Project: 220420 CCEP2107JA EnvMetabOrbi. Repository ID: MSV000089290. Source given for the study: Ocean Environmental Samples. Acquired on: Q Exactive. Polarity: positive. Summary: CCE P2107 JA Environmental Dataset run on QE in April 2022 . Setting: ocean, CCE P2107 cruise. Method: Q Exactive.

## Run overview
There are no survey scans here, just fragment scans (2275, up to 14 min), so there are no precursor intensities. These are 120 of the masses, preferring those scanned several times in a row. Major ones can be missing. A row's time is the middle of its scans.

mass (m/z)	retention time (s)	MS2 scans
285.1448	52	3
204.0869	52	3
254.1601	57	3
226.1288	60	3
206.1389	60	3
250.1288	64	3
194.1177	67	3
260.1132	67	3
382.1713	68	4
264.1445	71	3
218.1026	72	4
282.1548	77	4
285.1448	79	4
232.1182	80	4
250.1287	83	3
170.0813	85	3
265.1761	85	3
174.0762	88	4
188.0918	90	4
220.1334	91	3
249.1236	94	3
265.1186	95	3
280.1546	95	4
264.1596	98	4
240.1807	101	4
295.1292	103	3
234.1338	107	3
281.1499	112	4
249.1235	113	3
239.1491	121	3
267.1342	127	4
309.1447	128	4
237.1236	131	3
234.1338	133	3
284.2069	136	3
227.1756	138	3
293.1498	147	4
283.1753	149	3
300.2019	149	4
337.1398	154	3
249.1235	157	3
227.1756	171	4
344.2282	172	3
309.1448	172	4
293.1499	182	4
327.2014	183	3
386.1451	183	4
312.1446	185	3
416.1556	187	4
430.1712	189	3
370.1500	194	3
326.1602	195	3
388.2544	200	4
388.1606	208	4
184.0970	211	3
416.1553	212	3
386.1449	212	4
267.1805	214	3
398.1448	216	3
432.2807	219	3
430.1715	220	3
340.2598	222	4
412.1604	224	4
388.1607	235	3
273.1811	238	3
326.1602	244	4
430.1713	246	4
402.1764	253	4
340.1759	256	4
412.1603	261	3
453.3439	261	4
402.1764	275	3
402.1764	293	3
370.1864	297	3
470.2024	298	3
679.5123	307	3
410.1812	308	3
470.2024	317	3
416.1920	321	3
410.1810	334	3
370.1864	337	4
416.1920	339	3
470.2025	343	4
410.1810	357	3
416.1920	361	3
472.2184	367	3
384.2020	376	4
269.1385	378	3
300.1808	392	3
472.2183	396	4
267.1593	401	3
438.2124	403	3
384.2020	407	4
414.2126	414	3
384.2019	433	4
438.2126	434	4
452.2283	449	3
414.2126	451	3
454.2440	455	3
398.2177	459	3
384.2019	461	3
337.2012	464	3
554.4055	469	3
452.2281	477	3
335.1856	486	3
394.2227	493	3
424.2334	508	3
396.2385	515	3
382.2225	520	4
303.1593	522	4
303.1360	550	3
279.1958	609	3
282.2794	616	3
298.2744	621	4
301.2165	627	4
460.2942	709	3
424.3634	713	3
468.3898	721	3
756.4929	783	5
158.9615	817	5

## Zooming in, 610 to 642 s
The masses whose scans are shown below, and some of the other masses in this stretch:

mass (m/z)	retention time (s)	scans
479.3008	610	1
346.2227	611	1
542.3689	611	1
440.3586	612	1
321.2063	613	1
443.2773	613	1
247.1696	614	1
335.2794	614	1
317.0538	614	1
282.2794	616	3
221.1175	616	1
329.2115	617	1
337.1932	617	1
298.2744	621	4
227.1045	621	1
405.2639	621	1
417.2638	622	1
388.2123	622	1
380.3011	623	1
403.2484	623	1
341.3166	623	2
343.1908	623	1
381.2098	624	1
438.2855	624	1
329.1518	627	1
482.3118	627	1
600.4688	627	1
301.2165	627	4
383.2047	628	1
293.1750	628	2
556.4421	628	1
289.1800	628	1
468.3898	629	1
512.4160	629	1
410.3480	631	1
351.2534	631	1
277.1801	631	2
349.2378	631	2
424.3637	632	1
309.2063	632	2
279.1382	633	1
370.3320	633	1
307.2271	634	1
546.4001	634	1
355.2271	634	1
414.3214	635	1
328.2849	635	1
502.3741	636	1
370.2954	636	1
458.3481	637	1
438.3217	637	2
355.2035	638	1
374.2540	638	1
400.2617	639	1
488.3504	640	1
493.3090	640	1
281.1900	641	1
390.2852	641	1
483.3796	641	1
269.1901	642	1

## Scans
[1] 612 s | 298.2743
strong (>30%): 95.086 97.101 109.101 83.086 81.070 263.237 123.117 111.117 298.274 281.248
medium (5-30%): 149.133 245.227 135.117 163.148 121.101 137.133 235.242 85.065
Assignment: The ion is C18H36NO2+. Confidence 1.00.
Assigned peaks: m/z 298.274 C18H36NO2+ (precursor) | m/z 281.248 C18H33O2+ (NH3 lost) | m/z 263.237 C18H31O+ (H2O + NH3 lost) | m/z 245.227 C18H29+ (2 H2O + NH3 lost) | m/z 235.242 C17H31+ (CH5NO2 lost) | m/z 163.148 C12H19+ | m/z 149.133 C11H17+ | m/z 137.133 C10H17+ (C8H19NO2 lost) | m/z 135.117 C10H15+ | m/z 123.117 C9H15+ (C9H21NO2 lost) | m/z 121.101 C9H13+ | m/z 111.117 C8H15+ (C10H21NO2 lost) | m/z 109.101 C8H13+ (C10H23NO2 lost) | m/z 97.101 C7H13+ | m/z 95.086 C7H11+ | m/z 85.065 C5H9O+ | m/z 83.086 C6H11+ | m/z 81.070 C6H9+

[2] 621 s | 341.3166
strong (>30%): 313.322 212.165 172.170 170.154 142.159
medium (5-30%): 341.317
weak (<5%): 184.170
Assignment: C20H41N2O2+; most likely C20H40N2O2 as [M+H]+. No structure assigned. Confidence 0.99.
Assigned peaks: m/z 341.317 C20H41N2O2+ (precursor) | m/z 313.322 C19H41N2O+ (CO lost) | m/z 212.165 C12H22NO2+ (C8H19N lost) | m/z 184.170 C11H22NO+ (C9H19NO lost) | m/z 172.170 C10H22NO+ (C10H19NO lost) | m/z 170.154 C10H20NO+ (C10H21NO lost) | m/z 142.159 C9H20N+ (C11H21NO2 lost)

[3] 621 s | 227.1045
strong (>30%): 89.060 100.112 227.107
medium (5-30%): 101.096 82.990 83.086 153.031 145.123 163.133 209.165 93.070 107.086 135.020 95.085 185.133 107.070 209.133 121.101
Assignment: By mass alone: 163.133 C8H19O3+, 145.123 C8H17O2+, 121.101 C9H13+, 107.086 C8H11+, 107.070 C4H11O3+, 101.096 C6H13O+, 100.112 C6H14N+, 95.085 C7H11+, 93.070 C7H9+, 89.060 C4H9O2+, 83.086 C6H11+. Commonly read as 89.060 (polyethylene glycol unit), though other structures fit. No formula scored well. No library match.

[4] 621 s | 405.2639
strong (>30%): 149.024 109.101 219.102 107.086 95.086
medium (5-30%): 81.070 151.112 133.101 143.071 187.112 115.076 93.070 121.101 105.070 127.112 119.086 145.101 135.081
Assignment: The ion is C24H37O5+. Confidence 0.98.
Assigned peaks: m/z 219.102 C13H15O3+ (C11H22O2 lost) | m/z 187.112 C13H15O+ | m/z 151.112 C10H15O+ | m/z 149.024 C8H5O3+ | m/z 145.101 C11H13+ | m/z 143.071 C7H11O3+ | m/z 135.081 C9H11O+ | m/z 133.101 C10H13+ | m/z 127.112 C8H15O+ | m/z 121.101 C9H13+ | m/z 119.086 C9H11+ | m/z 115.076 C6H11O2+ | m/z 109.101 C8H13+ | m/z 107.086 C8H11+ | m/z 105.070 C8H9+ | m/z 95.086 C7H11+ | m/z 93.070 C7H9+ | m/z 81.070 C6H9+

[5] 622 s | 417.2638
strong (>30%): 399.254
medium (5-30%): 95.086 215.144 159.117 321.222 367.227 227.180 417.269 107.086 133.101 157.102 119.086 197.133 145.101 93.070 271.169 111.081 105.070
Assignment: The ion is C25H37O5+. Confidence 0.99.
Assigned peaks: m/z 417.269 C25H37O5+ (precursor) | m/z 399.254 C25H35O4+ (H2O lost) | m/z 367.227 C24H31O3+ | m/z 321.222 C23H29O+ | m/z 271.169 C18H23O2+ (C7H14O3 lost) | m/z 227.180 C17H23+ (C8H14O5 lost) | m/z 215.144 C15H19O+ | m/z 197.133 C15H17+ | m/z 159.117 C12H15+ | m/z 157.102 C12H13+ | m/z 145.101 C11H13+ | m/z 133.101 C10H13+ | m/z 119.086 C9H11+ | m/z 111.081 C7H11O+ | m/z 107.086 C8H11+ | m/z 105.070 C8H9+ | m/z 95.086 C7H11+ | m/z 93.070 C7H9+

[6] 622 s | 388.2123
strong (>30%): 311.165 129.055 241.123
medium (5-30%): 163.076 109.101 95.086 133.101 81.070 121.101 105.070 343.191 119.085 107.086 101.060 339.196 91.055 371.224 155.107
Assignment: C22H30NO5+; most likely C22H26O5 as [M+NH4]+. No structure assigned. Confidence 0.82.
Assigned peaks: m/z 343.191 C21H27O4+ (CH3NO lost) | m/z 311.165 C20H23O3+ (C2H7NO2 lost) | m/z 241.123 C16H17O2+ (C6H13NO3 lost) | m/z 163.076 C10H11O2+ | m/z 155.107 C9H15O2+ | m/z 133.101 C10H13+ | m/z 129.055 C6H9O3+ | m/z 121.101 C9H13+ | m/z 119.085 C9H11+ | m/z 109.101 C8H13+ | m/z 107.086 C8H11+ | m/z 105.070 C8H9+ | m/z 101.060 C5H9O2+ | m/z 95.086 C7H11+ | m/z 91.055 C7H7+ | m/z 81.070 C6H9+

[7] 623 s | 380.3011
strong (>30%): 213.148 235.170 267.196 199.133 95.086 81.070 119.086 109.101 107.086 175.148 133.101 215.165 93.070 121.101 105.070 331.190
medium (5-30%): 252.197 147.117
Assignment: By mass alone: 147.117 C11H15+, 133.101 C10H13+, 121.101 C9H13+, 119.086 C9H11+, 109.101 C8H13+, 107.086 C8H11+, 105.070 C8H9+, 95.086 C7H11+, 93.070 C7H9+, 81.070 C6H9+. Tentative formulas, best first: C19H42NO6+ 0.27. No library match.

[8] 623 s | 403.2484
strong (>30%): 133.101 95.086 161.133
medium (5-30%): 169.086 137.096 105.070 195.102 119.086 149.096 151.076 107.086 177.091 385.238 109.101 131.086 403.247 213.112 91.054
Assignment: The ion is C24H35O5+. Confidence 1.00.
Assigned peaks: m/z 403.247 C24H35O5+ (precursor) | m/z 385.238 C24H33O4+ (H2O lost) | m/z 213.112 C11H17O4+ (C13H18O lost) | m/z 195.102 C11H15O3+ | m/z 177.091 C11H13O2+ | m/z 169.086 C9H13O3+ | m/z 161.133 C12H17+ | m/z 151.076 C9H11O2+ | m/z 149.096 C10H13O+ | m/z 137.096 C9H13O+ | m/z 133.101 C10H13+ | m/z 131.086 C10H11+ | m/z 119.086 C9H11+ | m/z 109.101 C8H13+ | m/z 107.086 C8H11+ | m/z 105.070 C8H9+ | m/z 95.086 C7H11+ | m/z 91.054 C7H7+

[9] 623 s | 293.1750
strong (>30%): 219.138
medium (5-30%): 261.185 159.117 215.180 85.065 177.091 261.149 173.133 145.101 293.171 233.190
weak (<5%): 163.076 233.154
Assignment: The ion is C17H25O4+. Confidence 1.00.
Assigned peaks: m/z 261.149 C16H21O3+ (CH4O lost) | m/z 233.154 C15H21O2+ (C2H4O2 lost) | m/z 219.138 C14H19O2+ (C3H6O2 lost) | m/z 215.180 C16H23+ (CH2O4 lost) | m/z 177.091 C11H13O2+ (C6H12O2 lost) | m/z 173.133 C13H17+ (C4H8O4 lost) | m/z 163.076 C10H11O2+ (C7H14O2 lost) | m/z 159.117 C12H15+ (C5H10O4 lost) | m/z 145.101 C11H13+ (C6H12O4 lost) | m/z 85.065 C5H9O+

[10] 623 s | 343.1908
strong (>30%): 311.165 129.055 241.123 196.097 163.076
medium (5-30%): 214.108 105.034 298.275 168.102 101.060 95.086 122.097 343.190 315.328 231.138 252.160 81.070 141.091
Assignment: C21H27O4+; most likely C21H26O4 as [M+H]+. No structure assigned. Confidence 0.90.
Assigned peaks: m/z 343.190 C21H27O4+ (precursor) | m/z 311.165 C20H23O3+ (CH4O lost) | m/z 241.123 C16H17O2+ (C5H10O2 lost) | m/z 231.138 C15H19O2+ (C6H8O2 lost) | m/z 163.076 C10H11O2+ (C11H16O2 lost) | m/z 141.091 C8H13O2+ | m/z 129.055 C6H9O3+ | m/z 105.034 C7H5O+ | m/z 101.060 C5H9O2+ | m/z 95.086 C7H11+ | m/z 81.070 C6H9+

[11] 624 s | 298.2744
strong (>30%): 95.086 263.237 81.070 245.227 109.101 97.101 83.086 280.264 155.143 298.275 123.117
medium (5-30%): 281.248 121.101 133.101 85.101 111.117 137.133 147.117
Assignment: The ion is C18H36NO2+. Confidence 1.00.
Assigned peaks: m/z 298.275 C18H36NO2+ (precursor) | m/z 281.248 C18H33O2+ (NH3 lost) | m/z 280.264 C18H34NO+ (H2O lost) | m/z 263.237 C18H31O+ (H2O + NH3 lost) | m/z 245.227 C18H29+ (2 H2O + NH3 lost) | m/z 155.143 C10H19O+ (C8H17NO lost) | m/z 147.117 C11H15+ | m/z 137.133 C10H17+ (C8H19NO2 lost) | m/z 133.101 C10H13+ | m/z 123.117 C9H15+ (C9H21NO2 lost) | m/z 121.101 C9H13+ | m/z 111.117 C8H15+ (C10H21NO2 lost) | m/z 109.101 C8H13+ (C10H23NO2 lost) | m/z 97.101 C7H13+ | m/z 95.086 C7H11+ | m/z 85.101 C6H13+ | m/z 83.086 C6H11+ | m/z 81.070 C6H9+

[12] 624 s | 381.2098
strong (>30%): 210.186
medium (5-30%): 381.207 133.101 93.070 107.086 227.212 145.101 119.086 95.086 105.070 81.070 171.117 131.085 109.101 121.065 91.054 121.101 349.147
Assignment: By mass alone: 171.117 C13H15+, 145.101 C11H13+, 133.101 C10H13+, 131.085 C10H11+, 121.101 C9H13+, 121.065 C8H9O+, 119.086 C9H11+, 109.101 C8H13+, 107.086 C8H11+, 105.070 C8H9+, 95.086 C7H11+, 93.070 C7H9+, 91.054 C7H7+, 81.070 C6H9+. No formula scored well. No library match.

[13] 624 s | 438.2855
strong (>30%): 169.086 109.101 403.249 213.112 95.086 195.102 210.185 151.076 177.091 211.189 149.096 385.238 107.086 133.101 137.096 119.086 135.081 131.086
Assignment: The ion is C24H40NO6+. Confidence 1.00.
Assigned peaks: m/z 403.249 C24H35O5+ (H2O + NH3 lost) | m/z 385.238 C24H33O4+ (2 H2O + NH3 lost) | m/z 213.112 C11H17O4+ | m/z 210.185 C13H24NO+ | m/z 195.102 C11H15O3+ | m/z 177.091 C11H13O2+ | m/z 169.086 C9H13O3+ | m/z 151.076 C9H11O2+ | m/z 149.096 C10H13O+ | m/z 137.096 C9H13O+ | m/z 135.081 C9H11O+ | m/z 133.101 C10H13+ | m/z 131.086 C10H11+ | m/z 119.086 C9H11+ | m/z 109.101 C8H13+ | m/z 107.086 C8H11+ | m/z 95.086 C7H11+

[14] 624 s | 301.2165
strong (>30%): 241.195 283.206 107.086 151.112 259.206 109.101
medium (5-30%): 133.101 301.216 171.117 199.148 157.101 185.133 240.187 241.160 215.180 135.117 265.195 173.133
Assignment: The ion is C20H29O2+. Confidence 1.00.
Assigned peaks: m/z 301.216 C20H29O2+ (precursor) | m/z 283.206 C20H27O+ (H2O lost) | m/z 265.195 C20H25+ (2 H2O lost) | m/z 259.206 C18H27O+ (C2H2O lost) | m/z 241.195 C18H25+ (C2H4O2 lost) | m/z 215.180 C16H23+ (C4H6O2 lost) | m/z 199.148 C15H19+ (C5H10O2 lost) | m/z 185.133 C14H17+ (C6H12O2 lost) | m/z 173.133 C13H17+ (C7H12O2 lost) | m/z 171.117 C13H15+ (C7H14O2 lost) | m/z 157.101 C12H13+ (C8H16O2 lost) | m/z 151.112 C10H15O+ (C10H14O lost) | m/z 135.117 C10H15+ (C10H14O2 lost) | m/z 133.101 C10H13+ (C10H16O2 lost) | m/z 109.101 C8H13+ (C12H16O2 lost) | m/z 107.086 C8H11+ (C12H18O2 lost)

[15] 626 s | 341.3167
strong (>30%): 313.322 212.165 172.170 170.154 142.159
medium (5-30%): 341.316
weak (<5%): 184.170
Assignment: C20H41N2O2+; most likely C20H40N2O2 as [M+H]+. No structure assigned. Confidence 0.99.
Assigned peaks: m/z 341.316 C20H41N2O2+ (precursor) | m/z 313.322 C19H41N2O+ (CO lost) | m/z 212.165 C12H22NO2+ (C8H19N lost) | m/z 184.170 C11H22NO+ (C9H19NO lost) | m/z 172.170 C10H22NO+ (C10H19NO lost) | m/z 170.154 C10H20NO+ (C10H21NO lost) | m/z 142.159 C9H20N+ (C11H21NO2 lost)

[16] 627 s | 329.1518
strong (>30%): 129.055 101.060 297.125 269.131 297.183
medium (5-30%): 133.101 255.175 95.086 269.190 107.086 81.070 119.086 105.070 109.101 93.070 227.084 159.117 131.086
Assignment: Losses from the precursor: CH4O to 297.125, C2H4O2 to 269.131. By mass alone: 159.117 C12H15+, 133.101 C10H13+, 131.086 C10H11+, 129.055 C6H9O3+, 119.086 C9H11+, 109.101 C8H13+, 107.086 C8H11+, 105.070 C8H9+, 101.060 C5H9O2+, 95.086 C7H11+, 93.070 C7H9+, 81.070 C6H9+. Tentative formulas, best first: C16H26O5P+ 0.34. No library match.

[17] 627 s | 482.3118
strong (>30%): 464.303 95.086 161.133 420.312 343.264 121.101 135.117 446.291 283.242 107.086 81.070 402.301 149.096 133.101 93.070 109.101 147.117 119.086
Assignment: The ion is C26H44NO7+. Confidence 0.93.
Assigned peaks: m/z 446.291 C26H40NO5+ (2 H2O lost) | m/z 420.312 C25H42NO4+ (CH2O3 lost) | m/z 402.301 C25H40NO3+ (CH4O4 lost) | m/z 343.264 C23H35O2+ (C3H9NO5 lost) | m/z 283.242 C21H31+ (C5H13NO7 lost) | m/z 161.133 C12H17+ | m/z 149.096 C10H13O+ | m/z 147.117 C11H15+ | m/z 135.117 C10H15+ | m/z 133.101 C10H13+ | m/z 121.101 C9H13+ | m/z 119.086 C9H11+ | m/z 109.101 C8H13+ | m/z 107.086 C8H11+ | m/z 95.086 C7H11+ | m/z 93.070 C7H9+ | m/z 81.070 C6H9+

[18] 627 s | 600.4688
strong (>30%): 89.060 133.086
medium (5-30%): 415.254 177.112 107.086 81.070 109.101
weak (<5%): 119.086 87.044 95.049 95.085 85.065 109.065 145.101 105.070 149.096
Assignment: [M+NH4]+ of C30H62O10; probably Polidocanol, CCCCCCCCCCCCOCCOCCOCCOCCOCCOCCOCCOCCOCCO or a near isomer. Confidence 0.81. Class: Organooxygen compounds.
Assigned peaks: m/z 415.254 C18H39O10+ (C12H27N lost) | m/z 177.112 C8H17O4+ | m/z 149.096 C10H13O+ | m/z 145.101 C11H13+ | m/z 133.086 C6H13O3+ | m/z 119.086 C9H11+ | m/z 109.101 C8H13+ | m/z 109.065 C7H9O+ | m/z 107.086 C8H11+ | m/z 105.070 C8H9+ | m/z 95.085 C7H11+ | m/z 95.049 C6H7O+ | m/z 89.060 C4H9O2+ | m/z 87.044 C4H7O2+ | m/z 85.065 C5H9O+ | m/z 81.070 C6H9+

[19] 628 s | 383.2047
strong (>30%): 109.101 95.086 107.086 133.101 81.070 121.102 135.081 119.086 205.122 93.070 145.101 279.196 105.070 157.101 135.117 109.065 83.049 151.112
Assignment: By mass alone: 157.101 C12H13+, 151.112 C10H15O+, 135.117 C10H15+, 135.081 C9H11O+, 133.101 C10H13+, 121.102 C9H13+, 119.086 C9H11+, 109.101 C8H13+, 109.065 C7H9O+, 107.086 C8H11+, 105.070 C8H9+, 95.086 C7H11+, 93.070 C7H9+, 83.049 C5H7O+, 81.070 C6H9+. Tentative formulas, best first: C18H32NaO7+ 0.22. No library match.

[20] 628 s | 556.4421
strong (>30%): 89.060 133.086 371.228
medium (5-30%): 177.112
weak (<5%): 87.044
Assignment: [M+NH4]+ of C28H58O9; probably Octaethylene glycol monododecyl ether, CCCCCCCCCCCCOCCOCCOCCOCCOCCOCCOCCOCCO or a near isomer. Confidence 0.73. Class: Organooxygen compounds.
Assigned peaks: m/z 371.228 C16H35O9+ (C12H27N lost) | m/z 177.112 C8H17O4+ | m/z 133.086 C6H13O3+ | m/z 89.060 C4H9O2+ | m/z 87.044 C4H7O2+

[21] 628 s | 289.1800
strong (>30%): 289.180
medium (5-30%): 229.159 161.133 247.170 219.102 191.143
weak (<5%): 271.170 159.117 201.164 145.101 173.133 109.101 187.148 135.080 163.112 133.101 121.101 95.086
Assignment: The ion is C18H25O3+. Confidence 1.00.
Assigned peaks: m/z 289.180 C18H25O3+ (precursor) | m/z 271.170 C18H23O2+ (H2O lost) | m/z 247.170 C16H23O2+ (C2H2O lost) | m/z 229.159 C16H21O+ (C2H4O2 lost) | m/z 219.102 C13H15O3+ (C5H10 lost) | m/z 201.164 C15H21+ (C3H4O3 lost) | m/z 191.143 C13H19O+ (C5H6O2 lost) | m/z 187.148 C14H19+ (C4H6O3 lost) | m/z 173.133 C13H17+ (C5H8O3 lost) | m/z 163.112 C11H15O+ (C7H10O2 lost) | m/z 161.133 C12H17+ (C6H8O3 lost) | m/z 159.117 C12H15+ (C6H10O3 lost) | m/z 145.101 C11H13+ (C7H12O3 lost) | m/z 135.080 C9H11O+ (C9H14O2 lost) | m/z 133.101 C10H13+ (C8H12O3 lost) | m/z 121.101 C9H13+ (C9H12O3 lost) | m/z 109.101 C8H13+ (C10H12O3 lost) | m/z 95.086 C7H11+ (C11H14O3 lost)

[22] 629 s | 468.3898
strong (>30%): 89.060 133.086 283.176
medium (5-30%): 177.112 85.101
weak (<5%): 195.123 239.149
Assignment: C24H54NO7+; most likely C24H50O7 as [M+NH4]+. No structure assigned. Confidence 0.84. Class: Organooxygen compounds.
Possible structures for C24H50O7 [M+NH4]+ (probability): Hexaethylene glycol monododecyl ether, CCCCCCCCCCCCOCCOCCOCCOCCOCCOCCO, p=0.21 | CCCCCCCCCCC(C)OCCOCCOCCOCCOCCOCCO (in silico), p=0.05 | something else, p=0.74
Assigned peaks: m/z 283.176 C12H27O7+ (C12H27N lost) | m/z 239.149 C10H23O6+ | m/z 195.123 C8H19O5+ | m/z 85.101 C6H13+

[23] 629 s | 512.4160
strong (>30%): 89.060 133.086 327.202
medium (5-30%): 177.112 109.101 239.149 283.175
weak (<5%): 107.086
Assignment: C26H58NO8+; most likely C26H54O8 as [M+NH4]+. No structure assigned. Confidence 0.94.
Assigned peaks: m/z 327.202 C14H31O8+ (C12H27N lost) | m/z 283.175 C12H27O7+ | m/z 239.149 C10H23O6+ | m/z 177.112 C8H17O4+ | m/z 133.086 C6H13O3+ | m/z 109.101 C8H13+ | m/z 107.086 C8H11+ | m/z 89.060 C4H9O2+

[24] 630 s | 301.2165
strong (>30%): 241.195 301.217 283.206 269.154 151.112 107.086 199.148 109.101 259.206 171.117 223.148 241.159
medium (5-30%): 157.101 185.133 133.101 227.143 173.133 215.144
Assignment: The ion is C20H29O2+. Confidence 1.00.
Assigned peaks: m/z 301.217 C20H29O2+ (precursor) | m/z 283.206 C20H27O+ (H2O lost) | m/z 259.206 C18H27O+ (C2H2O lost) | m/z 241.195 C18H25+ (C2H4O2 lost) | m/z 241.159 C17H21O+ (C3H8O lost) | m/z 227.143 C16H19O+ (C4H10O lost) | m/z 223.148 C17H19+ | m/z 215.144 C15H19O+ (C5H10O lost) | m/z 199.148 C15H19+ (C5H10O2 lost) | m/z 185.133 C14H17+ (C6H12O2 lost) | m/z 173.133 C13H17+ (C7H12O2 lost) | m/z 171.117 C13H15+ (C7H14O2 lost) | m/z 157.101 C12H13+ (C8H16O2 lost) | m/z 151.112 C10H15O+ (C10H14O lost) | m/z 133.101 C10H13+ (C10H16O2 lost) | m/z 109.101 C8H13+ (C12H16O2 lost) | m/z 107.086 C8H11+ (C12H18O2 lost)

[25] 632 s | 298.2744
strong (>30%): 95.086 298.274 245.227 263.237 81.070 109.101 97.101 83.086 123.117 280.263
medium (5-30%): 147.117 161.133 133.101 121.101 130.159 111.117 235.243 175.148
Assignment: The ion is C18H36NO2+. Confidence 1.00. Class: Fatty Acyls.
Assigned peaks: m/z 298.274 C18H36NO2+ (precursor) | m/z 280.263 C18H34NO+ (H2O lost) | m/z 263.237 C18H31O+ (H2O + NH3 lost) | m/z 245.227 C18H29+ (2 H2O + NH3 lost) | m/z 235.243 C17H31+ (CH5NO2 lost) | m/z 161.133 C12H17+ | m/z 147.117 C11H15+ | m/z 133.101 C10H13+ | m/z 130.159 C8H20N+ (C10H16O2 lost) | m/z 123.117 C9H15+ (C9H21NO2 lost) | m/z 121.101 C9H13+ | m/z 111.117 C8H15+ (C10H21NO2 lost) | m/z 109.101 C8H13+ (C10H23NO2 lost) | m/z 97.101 C7H13+ | m/z 95.086 C7H11+ | m/z 83.086 C6H11+ | m/z 81.070 C6H9+

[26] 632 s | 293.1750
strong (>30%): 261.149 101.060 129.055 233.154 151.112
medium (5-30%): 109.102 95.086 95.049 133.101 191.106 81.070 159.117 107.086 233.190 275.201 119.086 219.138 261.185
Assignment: C17H25O4+; most likely C17H24O4 as [M+H]+. No structure assigned. Confidence 0.93.
Possible structures for C17H24O4 [M+H]+ (probability): COC(=O)CCCC(=O)c1cc(C(C)C)c(OC)cc1C, p=0.11 | methyl 5-(4-ethoxy-2,3,6-trimethylphenyl)-5-oxopentanoate, CCOc1cc(C)c(C(=O)CCCC(=O)OC)c(C)c1C, p=0.06 | something else, p=0.83
Assigned peaks: m/z 261.149 C16H21O3+ (CH4O lost) | m/z 233.154 C15H21O2+ (C2H4O2 lost) | m/z 219.138 C14H19O2+ (C3H6O2 lost) | m/z 191.106 C12H15O2+ (C5H10O2 lost) | m/z 159.117 C12H15+ (C5H10O4 lost) | m/z 151.112 C10H15O+ (C7H10O3 lost) | m/z 133.101 C10H13+ (C7H12O4 lost) | m/z 129.055 C6H9O3+ (C11H16O lost) | m/z 119.086 C9H11+ (C8H14O4 lost) | m/z 109.102 C8H13+ (C9H12O4 lost) | m/z 107.086 C8H11+ (C9H14O4 lost) | m/z 101.060 C5H9O2+ (C12H16O2 lost) | m/z 95.086 C7H11+ (C10H14O4 lost) | m/z 95.049 C6H7O+ (C11H18O3 lost) | m/z 81.070 C6H9+

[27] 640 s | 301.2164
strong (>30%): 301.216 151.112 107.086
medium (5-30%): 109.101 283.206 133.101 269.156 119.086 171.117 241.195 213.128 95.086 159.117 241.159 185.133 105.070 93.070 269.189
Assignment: The ion is C20H29O2+. Confidence 1.00.
Assigned peaks: m/z 301.216 C20H29O2+ (precursor) | m/z 283.206 C20H27O+ (H2O lost) | m/z 241.195 C18H25+ (C2H4O2 lost) | m/z 241.159 C17H21O+ (C3H8O lost) | m/z 213.128 C15H17O+ (C5H12O lost) | m/z 185.133 C14H17+ (C6H12O2 lost) | m/z 171.117 C13H15+ (C7H14O2 lost) | m/z 159.117 C12H15+ (C8H14O2 lost) | m/z 151.112 C10H15O+ (C10H14O lost) | m/z 133.101 C10H13+ (C10H16O2 lost) | m/z 119.086 C9H11+ (C11H18O2 lost) | m/z 109.101 C8H13+ (C12H16O2 lost) | m/z 107.086 C8H11+ (C12H18O2 lost) | m/z 105.070 C8H9+ (C12H20O2 lost) | m/z 95.086 C7H11+ | m/z 93.070 C7H9+

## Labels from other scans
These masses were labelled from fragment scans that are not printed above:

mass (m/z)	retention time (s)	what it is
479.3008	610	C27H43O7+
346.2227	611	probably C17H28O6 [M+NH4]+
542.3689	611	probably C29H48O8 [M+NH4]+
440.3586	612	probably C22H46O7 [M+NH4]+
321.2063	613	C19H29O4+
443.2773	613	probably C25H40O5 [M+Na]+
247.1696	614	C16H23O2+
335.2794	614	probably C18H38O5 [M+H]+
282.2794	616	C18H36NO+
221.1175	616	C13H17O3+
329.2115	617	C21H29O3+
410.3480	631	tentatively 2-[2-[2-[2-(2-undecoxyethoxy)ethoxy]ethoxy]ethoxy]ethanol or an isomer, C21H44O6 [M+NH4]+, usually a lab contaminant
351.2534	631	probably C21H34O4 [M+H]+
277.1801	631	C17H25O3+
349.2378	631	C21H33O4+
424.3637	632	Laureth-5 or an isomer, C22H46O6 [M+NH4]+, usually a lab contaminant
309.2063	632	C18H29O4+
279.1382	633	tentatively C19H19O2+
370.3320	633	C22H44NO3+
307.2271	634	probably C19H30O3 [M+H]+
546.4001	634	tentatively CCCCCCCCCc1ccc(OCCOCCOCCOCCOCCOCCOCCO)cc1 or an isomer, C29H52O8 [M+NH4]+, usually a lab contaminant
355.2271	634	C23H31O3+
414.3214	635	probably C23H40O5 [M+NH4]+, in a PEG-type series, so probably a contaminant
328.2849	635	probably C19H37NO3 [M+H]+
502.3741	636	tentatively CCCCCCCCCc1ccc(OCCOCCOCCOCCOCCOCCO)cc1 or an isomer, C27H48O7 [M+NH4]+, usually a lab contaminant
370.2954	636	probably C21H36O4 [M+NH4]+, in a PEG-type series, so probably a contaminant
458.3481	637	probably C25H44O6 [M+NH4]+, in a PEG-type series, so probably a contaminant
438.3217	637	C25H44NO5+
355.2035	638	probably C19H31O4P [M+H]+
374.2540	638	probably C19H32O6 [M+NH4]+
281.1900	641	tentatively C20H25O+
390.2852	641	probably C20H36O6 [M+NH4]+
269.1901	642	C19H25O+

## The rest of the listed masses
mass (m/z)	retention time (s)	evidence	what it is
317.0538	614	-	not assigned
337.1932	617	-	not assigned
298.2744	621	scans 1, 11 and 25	C18H36NO2+
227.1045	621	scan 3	not assigned
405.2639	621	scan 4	C24H37O5+
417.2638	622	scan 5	C25H37O5+
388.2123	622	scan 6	probably C22H26O5 [M+NH4]+
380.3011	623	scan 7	not assigned
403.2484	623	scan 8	C24H35O5+
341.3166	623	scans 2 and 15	probably C20H40N2O2 [M+H]+
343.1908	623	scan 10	probably C21H26O4 [M+H]+
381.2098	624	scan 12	not assigned
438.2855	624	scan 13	C24H40NO6+
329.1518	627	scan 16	not assigned
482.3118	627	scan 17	C26H44NO7+
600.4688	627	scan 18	likely Polidocanol or an isomer, C30H62O10 [M+NH4]+, usually a lab contaminant
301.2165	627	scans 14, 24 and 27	C20H29O2+
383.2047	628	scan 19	not assigned
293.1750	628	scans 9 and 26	probably C17H24O4 [M+H]+
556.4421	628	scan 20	likely Octaethylene glycol monododecyl ether or an isomer, C28H58O9 [M+NH4]+, usually a lab contaminant
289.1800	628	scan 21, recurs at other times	C18H25O3+ (perhaps background, or a peak's tail)
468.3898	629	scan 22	probably C24H50O7 [M+NH4]+, in a PEG-type series, so probably a contaminant
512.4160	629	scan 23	probably C26H54O8 [M+NH4]+, in a PEG-type series, so probably a contaminant
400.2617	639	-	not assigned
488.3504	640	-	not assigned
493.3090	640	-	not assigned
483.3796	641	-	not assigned